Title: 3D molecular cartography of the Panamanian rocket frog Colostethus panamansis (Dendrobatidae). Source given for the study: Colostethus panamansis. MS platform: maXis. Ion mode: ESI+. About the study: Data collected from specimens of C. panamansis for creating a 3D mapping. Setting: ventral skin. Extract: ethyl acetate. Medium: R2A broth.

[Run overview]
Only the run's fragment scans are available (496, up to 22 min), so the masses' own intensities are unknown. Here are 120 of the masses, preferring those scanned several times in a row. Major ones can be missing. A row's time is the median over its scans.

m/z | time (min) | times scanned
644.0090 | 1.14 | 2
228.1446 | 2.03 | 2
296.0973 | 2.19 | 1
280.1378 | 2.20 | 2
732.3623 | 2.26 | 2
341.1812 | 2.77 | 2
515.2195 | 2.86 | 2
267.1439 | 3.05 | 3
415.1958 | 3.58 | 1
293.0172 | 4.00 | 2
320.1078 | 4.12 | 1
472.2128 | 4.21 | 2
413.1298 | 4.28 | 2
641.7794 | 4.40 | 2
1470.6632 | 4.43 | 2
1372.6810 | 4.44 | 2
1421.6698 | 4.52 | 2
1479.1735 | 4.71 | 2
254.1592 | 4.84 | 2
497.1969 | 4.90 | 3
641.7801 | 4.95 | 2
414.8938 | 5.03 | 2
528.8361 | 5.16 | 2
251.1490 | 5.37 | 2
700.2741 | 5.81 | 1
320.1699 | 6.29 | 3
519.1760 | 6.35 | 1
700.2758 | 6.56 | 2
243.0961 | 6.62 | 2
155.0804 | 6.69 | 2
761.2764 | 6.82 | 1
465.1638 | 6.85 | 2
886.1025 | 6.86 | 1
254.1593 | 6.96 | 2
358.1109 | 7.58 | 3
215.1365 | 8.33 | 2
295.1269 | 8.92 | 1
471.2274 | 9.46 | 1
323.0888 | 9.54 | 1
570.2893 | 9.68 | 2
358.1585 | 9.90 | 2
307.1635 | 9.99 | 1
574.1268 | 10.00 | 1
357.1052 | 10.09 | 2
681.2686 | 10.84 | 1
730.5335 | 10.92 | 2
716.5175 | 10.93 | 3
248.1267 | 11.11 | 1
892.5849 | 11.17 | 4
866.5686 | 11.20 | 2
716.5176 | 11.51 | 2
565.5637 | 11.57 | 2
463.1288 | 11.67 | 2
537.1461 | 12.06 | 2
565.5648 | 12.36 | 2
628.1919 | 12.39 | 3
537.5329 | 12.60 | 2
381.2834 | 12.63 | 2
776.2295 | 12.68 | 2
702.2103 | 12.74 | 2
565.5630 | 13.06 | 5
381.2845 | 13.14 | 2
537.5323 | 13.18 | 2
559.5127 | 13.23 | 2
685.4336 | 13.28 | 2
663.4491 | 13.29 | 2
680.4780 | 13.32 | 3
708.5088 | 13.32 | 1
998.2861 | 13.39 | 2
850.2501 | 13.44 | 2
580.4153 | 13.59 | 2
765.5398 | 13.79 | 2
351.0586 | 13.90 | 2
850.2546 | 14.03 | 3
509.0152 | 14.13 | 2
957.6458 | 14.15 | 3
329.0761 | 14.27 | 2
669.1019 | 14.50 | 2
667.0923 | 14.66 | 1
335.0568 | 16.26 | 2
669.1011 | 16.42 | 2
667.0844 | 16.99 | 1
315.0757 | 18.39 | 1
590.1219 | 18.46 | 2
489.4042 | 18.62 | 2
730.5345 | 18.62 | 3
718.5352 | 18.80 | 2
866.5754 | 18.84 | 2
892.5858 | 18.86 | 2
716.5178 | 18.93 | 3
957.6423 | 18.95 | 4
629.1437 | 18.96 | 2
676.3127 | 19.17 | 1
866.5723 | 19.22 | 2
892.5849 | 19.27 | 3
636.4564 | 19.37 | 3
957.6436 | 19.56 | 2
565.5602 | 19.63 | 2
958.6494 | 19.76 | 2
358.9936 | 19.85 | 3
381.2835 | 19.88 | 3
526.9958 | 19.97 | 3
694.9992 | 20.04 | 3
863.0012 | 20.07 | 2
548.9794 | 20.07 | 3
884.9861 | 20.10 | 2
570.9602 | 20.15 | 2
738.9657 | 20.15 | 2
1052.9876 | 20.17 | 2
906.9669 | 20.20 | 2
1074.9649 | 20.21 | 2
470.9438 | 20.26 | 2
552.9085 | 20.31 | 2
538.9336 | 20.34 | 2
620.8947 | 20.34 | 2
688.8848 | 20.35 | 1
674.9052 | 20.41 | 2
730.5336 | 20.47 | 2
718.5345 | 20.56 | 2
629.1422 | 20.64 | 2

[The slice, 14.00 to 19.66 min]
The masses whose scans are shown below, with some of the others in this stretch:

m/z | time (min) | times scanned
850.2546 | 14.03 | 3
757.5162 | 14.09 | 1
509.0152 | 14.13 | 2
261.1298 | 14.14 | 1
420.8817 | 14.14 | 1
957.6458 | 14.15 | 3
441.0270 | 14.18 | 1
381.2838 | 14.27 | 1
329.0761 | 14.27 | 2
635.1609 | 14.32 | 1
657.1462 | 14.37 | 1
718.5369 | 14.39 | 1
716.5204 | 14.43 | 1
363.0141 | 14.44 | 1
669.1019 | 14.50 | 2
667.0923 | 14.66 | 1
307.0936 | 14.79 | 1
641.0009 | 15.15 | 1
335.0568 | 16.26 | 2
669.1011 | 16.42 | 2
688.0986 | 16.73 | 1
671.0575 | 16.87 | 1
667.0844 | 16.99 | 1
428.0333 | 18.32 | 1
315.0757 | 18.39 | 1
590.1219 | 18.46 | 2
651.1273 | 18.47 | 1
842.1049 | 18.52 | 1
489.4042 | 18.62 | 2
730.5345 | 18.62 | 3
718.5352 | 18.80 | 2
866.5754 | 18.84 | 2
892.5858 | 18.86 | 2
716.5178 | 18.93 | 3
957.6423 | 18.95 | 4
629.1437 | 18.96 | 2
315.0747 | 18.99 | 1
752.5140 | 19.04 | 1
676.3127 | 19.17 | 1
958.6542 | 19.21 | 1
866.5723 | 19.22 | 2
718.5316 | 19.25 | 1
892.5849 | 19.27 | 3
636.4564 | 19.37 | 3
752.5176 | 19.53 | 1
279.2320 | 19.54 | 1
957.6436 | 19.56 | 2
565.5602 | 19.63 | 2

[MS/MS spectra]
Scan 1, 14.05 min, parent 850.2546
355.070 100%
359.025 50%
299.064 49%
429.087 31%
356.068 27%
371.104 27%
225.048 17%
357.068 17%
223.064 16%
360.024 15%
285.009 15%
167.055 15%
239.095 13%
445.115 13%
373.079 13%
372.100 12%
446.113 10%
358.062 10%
Reads as siloxane background ion. Confidence 0.95.

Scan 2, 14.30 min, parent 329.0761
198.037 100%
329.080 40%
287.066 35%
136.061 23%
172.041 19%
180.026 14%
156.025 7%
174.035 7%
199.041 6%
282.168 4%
Mass differences fit C2H2O to 287.066. Tentative formulas, best first: C14H12F3N2O4+ 0.09.

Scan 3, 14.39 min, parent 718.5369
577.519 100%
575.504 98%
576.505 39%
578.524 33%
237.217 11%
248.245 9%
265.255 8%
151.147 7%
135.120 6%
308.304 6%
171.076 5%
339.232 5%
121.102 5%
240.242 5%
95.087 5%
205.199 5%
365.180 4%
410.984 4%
Fragments are those of a phosphatidylethanolamine. Mass fits PE 34:1, C39H76NO8P, as [M+H]+. Only the total of carbons and double bonds is known.

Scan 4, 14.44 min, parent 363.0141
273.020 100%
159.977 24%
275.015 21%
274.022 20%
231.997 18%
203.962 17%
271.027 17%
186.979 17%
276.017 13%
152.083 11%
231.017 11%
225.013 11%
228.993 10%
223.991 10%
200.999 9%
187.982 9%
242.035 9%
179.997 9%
Mass differences fit C6H8O6 to 186.979.

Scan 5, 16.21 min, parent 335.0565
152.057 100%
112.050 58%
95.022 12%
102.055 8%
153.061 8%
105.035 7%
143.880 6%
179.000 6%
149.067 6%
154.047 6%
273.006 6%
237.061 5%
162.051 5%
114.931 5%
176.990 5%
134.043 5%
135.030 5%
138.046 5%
By mass alone: 102.055 C4H8NO2+.

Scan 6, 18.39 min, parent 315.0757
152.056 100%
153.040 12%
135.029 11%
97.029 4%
Tentative formulas, best first: C11H15N4O5S+ 0.30.

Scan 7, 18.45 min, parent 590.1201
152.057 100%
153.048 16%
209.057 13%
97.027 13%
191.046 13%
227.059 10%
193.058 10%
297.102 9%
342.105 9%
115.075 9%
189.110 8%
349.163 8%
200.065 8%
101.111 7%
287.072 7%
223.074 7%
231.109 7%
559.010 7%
Ion formula probably C19H25N7O13P+. Confidence 0.58.
Structure candidates for C19H24N7O13P [M+H]+, most likely first:
- N=c1nc(O)c2ncn(C3OC(COP(=O)(O)OC4C(O)C(CO)OC4n4ccc(O)nc4=O)C(O)C3O)c2[nH]1, p=0.20
- Nc1nc2c(ncn2C2OC(CO)C(OP(=O)(O)OCC3OC(n4ccc(=O)[nH]c4=O)C(O)C3O)C2O)c(=O)[nH]1, p=0.08
- Nc1nc2c(ncn2C2OC(COP(=O)(O)OC3C(CO)OC(n4ccc(=O)[nH]c4=O)C3O)C(O)C2O)c(=O)[nH]1, p=0.07
- Nc1nc2c(ncn2C2OC(CO)C(O)C2OP(=O)(O)OC2C(O)C(CO)OC2n2ccc(=O)[nH]c2=O)c(=O)[nH]1, p=0.04
- Nc1nc2c(ncn2C2OC(CO)C(OP(=O)(O)OC3C(CO)OC(n4ccc(=O)[nH]c4=O)C3O)C2O)c(=O)[nH]1, p=0.04
- other, p=0.57

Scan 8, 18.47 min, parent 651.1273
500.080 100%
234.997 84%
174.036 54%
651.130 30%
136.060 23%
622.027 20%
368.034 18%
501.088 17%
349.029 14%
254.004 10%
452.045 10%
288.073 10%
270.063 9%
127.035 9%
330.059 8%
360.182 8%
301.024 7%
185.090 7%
Ion formula probably C20H25N10NaO12P+. Confidence 0.61.
Structure candidates for C20H25N10O12P [M+Na]+, most likely first:
- Nc1nc2c(ncn2C2OC(COP(=O)(O)OC3C(CO)OC(n4cnc5c(=O)[nH]c(N)nc54)C3O)C(O)C2O)c(=O)[nH]1, p=0.31
- Nc1nc2c(ncn2C2OC(COP(=O)(O)OC3C(O)C(CO)OC3n3cnc4c(=O)[nH]c(N)nc43)C(O)C2O)c(=O)[nH]1, p=0.12
- Nc1nc2c(ncn2C2OC(COP(=O)(O)OCC3OC(n4cnc5c(=O)[nH]c(N)nc54)C(O)C3O)C(O)C2O)c(=O)[nH]1, p=0.09
- other, p=0.48

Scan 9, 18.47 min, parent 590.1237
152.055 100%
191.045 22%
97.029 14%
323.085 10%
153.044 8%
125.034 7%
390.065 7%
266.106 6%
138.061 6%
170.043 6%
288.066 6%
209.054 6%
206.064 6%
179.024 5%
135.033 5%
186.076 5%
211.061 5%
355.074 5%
C19H25N7O13P+; most likely C19H24N7O13P as [M+H]+. No structure assigned. Confidence 0.78. Likely class: Purine nucleotides.
Structure candidates for C19H24N7O13P [M+H]+, most likely first:
- N=c1nc(O)c2ncn(C3OC(COP(=O)(O)OC4C(O)C(CO)OC4n4ccc(O)nc4=O)C(O)C3O)c2[nH]1, p=0.17
- Nc1nc2c(ncn2C2OC(CO)C(OP(=O)(O)OCC3OC(n4ccc(=O)[nH]c4=O)C(O)C3O)C2O)c(=O)[nH]1, p=0.13
- Nc1nc2c(ncn2C2OC(COP(=O)(O)OC3C(CO)OC(n4ccc(=O)[nH]c4=O)C3O)C(O)C2O)c(=O)[nH]1, p=0.11
- Nc1nc2c(ncn2C2OC(CO)C(C(OP(=O)(O)O)C3OC(n4ccc(=O)[nH]c4=O)C(O)C3O)C2O)c(=O)[nH]1, p=0.05
- Nc1nc2c(ncn2C2OC(CO)C(O)C2OP(=O)(O)OC2C(O)C(CO)OC2n2ccc(=O)[nH]c2=O)c(=O)[nH]1, p=0.04
- other, p=0.50

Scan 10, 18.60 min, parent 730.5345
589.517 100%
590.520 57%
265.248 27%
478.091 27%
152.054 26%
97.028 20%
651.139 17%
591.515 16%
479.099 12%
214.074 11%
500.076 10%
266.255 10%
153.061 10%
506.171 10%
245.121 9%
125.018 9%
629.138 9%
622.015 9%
Mass differences fit C2H8NO4P to 589.517. Ion formula probably C40H77NO8P+. Confidence 0.88. Likely class: Glycerophospholipids.

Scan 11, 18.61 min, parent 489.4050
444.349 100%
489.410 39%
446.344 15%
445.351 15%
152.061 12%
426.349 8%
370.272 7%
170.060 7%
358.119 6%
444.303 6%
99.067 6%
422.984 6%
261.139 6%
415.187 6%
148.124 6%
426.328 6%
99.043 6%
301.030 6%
Mass differences fit C2H7N to 444.349. Tentative formulas, best first: C30H53N2O3+ 0.22.

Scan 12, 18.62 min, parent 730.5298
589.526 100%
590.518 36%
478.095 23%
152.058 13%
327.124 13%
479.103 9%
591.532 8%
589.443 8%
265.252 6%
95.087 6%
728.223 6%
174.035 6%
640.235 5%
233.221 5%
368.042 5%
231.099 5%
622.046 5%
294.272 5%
Ion formula probably C40H77NO8P+. A better scan would help confirm this.

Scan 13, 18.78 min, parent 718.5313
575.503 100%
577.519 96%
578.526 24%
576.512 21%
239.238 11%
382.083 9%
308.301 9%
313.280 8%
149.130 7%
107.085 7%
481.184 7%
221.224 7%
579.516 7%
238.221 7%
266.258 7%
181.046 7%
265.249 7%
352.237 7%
Ion formula probably C39H77NO8P+. Confidence 0.58.

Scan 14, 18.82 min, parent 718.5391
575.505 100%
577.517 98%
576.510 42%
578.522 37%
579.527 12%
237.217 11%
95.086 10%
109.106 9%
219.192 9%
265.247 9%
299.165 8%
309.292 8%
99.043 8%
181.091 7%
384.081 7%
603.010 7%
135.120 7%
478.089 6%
[M+H]+ of PE 34:1, C39H76NO8P (rule-based lipid annotation).

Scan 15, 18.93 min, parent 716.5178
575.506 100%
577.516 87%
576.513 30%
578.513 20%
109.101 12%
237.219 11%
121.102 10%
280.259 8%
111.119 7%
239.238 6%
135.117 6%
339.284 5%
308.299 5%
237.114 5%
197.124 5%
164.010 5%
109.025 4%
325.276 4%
C39H75NO8P+; most likely C39H74NO8P as [M+H]+. No structure assigned. Confidence 0.82. Likely class: Glycerophospholipids.

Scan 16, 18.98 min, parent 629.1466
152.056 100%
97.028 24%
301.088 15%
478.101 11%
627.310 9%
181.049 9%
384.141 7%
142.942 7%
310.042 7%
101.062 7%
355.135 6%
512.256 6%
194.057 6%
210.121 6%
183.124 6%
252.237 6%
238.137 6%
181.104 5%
Ion formula probably C20H26N10O12P+. Confidence 0.58.
Structure candidates for C20H25N10O12P [M+H]+, most likely first:
- Nc1nc2c(ncn2C2OC(COP(=O)(O)OC3C(CO)OC(n4cnc5c(=O)[nH]c(N)nc54)C3O)C(O)C2O)c(=O)[nH]1, p=0.38
- Nc1nc2c(ncn2C2OC(COP(=O)(O)OC3C(O)C(CO)OC3n3cnc4c(=O)[nH]c(N)nc43)C(O)C2O)c(=O)[nH]1, p=0.07
- Nc1nc2c(ncn2C2OC(COP(=O)(O)OCC3OC(n4cnc5c(=O)[nH]c(N)nc54)C(O)C3O)C(O)C2O)c(=O)[nH]1, p=0.03
- other, p=0.52

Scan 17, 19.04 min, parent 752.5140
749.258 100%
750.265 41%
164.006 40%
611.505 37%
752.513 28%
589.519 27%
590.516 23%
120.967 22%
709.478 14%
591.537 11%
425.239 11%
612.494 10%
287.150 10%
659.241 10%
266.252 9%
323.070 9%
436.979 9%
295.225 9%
Ion formula probably C40H76NNaO8P+. This ion alone may not settle the call. Confidence 0.62.

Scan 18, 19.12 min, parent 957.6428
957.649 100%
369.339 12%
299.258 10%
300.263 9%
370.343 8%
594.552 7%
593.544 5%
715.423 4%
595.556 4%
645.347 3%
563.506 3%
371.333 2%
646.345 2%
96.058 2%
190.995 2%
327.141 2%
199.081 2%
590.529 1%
A weak lead: PI 43:4, C52H93O13P, [M+H]+. Confidence 0.58.

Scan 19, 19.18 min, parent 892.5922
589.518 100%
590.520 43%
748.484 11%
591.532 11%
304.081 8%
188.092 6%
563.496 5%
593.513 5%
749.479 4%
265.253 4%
A weak lead: PI 37:3, C46H83O13P, [M+NH4]+. Confidence 0.58.

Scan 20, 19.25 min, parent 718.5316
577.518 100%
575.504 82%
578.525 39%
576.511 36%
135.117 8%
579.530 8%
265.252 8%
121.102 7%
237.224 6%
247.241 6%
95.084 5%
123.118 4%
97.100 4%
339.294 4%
C39H77NO8P+; most likely C39H76NO8P as [M+H]+. No structure assigned. Confidence 0.95.

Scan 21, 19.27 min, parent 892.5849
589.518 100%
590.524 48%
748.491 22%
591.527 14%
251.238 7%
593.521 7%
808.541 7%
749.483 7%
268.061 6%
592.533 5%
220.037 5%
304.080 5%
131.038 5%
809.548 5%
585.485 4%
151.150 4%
Ion formula probably C46H87NO13P+. Confidence 0.69.

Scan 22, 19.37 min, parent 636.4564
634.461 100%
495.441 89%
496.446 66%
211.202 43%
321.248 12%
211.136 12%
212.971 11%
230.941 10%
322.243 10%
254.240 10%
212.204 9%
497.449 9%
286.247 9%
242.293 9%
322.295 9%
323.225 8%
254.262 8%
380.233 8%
Mass differences fit C2H8NO4P to 495.441. Ion formula probably C33H67NO8P+. Confidence 0.75.

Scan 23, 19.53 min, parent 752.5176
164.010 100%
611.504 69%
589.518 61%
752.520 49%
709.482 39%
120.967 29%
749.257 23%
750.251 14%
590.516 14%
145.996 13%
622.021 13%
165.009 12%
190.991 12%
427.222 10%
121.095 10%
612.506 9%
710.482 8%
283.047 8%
Mass differences fit C2H8NO4P to 611.504. Ion formula probably C40H76NNaO8P+.

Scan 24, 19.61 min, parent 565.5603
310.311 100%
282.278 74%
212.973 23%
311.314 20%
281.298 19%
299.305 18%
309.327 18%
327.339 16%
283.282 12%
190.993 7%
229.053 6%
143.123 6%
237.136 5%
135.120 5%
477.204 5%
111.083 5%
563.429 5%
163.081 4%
[M+H]+ of C36H72N2O2; probably N-[2-(hexadecanoylamino)ethyl]octadecanamide, CCCCCCCCCCCCCCCCCC(=O)NCCNC(=O)CCCCCCCCCCCCCCC or a near isomer. A better scan would help confirm this. Confidence 0.73.

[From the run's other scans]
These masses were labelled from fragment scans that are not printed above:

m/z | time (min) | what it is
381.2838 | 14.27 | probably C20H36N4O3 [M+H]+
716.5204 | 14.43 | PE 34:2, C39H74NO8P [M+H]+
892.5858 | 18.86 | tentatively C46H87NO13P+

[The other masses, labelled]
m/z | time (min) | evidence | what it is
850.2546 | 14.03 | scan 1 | probably a siloxane background ion
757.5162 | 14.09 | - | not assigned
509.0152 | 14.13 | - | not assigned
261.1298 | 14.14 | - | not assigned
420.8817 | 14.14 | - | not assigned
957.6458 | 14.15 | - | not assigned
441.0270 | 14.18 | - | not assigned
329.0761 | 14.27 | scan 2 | not assigned
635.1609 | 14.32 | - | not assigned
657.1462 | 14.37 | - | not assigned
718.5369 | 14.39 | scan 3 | PE 34:1, C39H76NO8P [M+H]+
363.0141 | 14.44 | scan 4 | not assigned
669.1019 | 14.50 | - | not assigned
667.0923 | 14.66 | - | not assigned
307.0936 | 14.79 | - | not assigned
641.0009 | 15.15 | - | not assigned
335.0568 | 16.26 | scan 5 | not assigned
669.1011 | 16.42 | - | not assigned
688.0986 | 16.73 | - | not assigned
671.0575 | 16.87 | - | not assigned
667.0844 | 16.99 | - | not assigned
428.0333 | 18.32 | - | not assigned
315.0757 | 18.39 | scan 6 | not assigned
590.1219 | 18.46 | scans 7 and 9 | probably C19H24N7O13P [M+H]+
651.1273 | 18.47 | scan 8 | tentatively C20H25N10NaO12P+
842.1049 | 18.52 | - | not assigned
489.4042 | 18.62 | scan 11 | not assigned
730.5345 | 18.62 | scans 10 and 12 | tentatively C40H77NO8P+
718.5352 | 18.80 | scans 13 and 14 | PE 34:1, C39H76NO8P [M+H]+
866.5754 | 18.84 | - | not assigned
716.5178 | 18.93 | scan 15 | probably C39H74NO8P [M+H]+
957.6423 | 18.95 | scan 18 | tentatively PI 43:4, C52H93O13P [M+H]+
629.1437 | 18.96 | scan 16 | tentatively C20H26N10O12P+
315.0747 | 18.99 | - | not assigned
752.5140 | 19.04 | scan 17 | tentatively C40H76NNaO8P+
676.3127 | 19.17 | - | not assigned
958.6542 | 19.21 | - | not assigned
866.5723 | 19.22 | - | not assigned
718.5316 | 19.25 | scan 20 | probably C39H76NO8P [M+H]+
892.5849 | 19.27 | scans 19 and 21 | tentatively PI 37:3, C46H83O13P [M+NH4]+
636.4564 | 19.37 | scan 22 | tentatively C33H67NO8P+
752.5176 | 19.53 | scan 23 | tentatively C40H76NNaO8P+
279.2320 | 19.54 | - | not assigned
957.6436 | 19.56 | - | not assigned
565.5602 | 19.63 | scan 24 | likely N-[2-(hexadecanoylamino)ethyl]octadecanamide or an isomer, C36H72N2O2 [M+H]+, usually a lab contaminant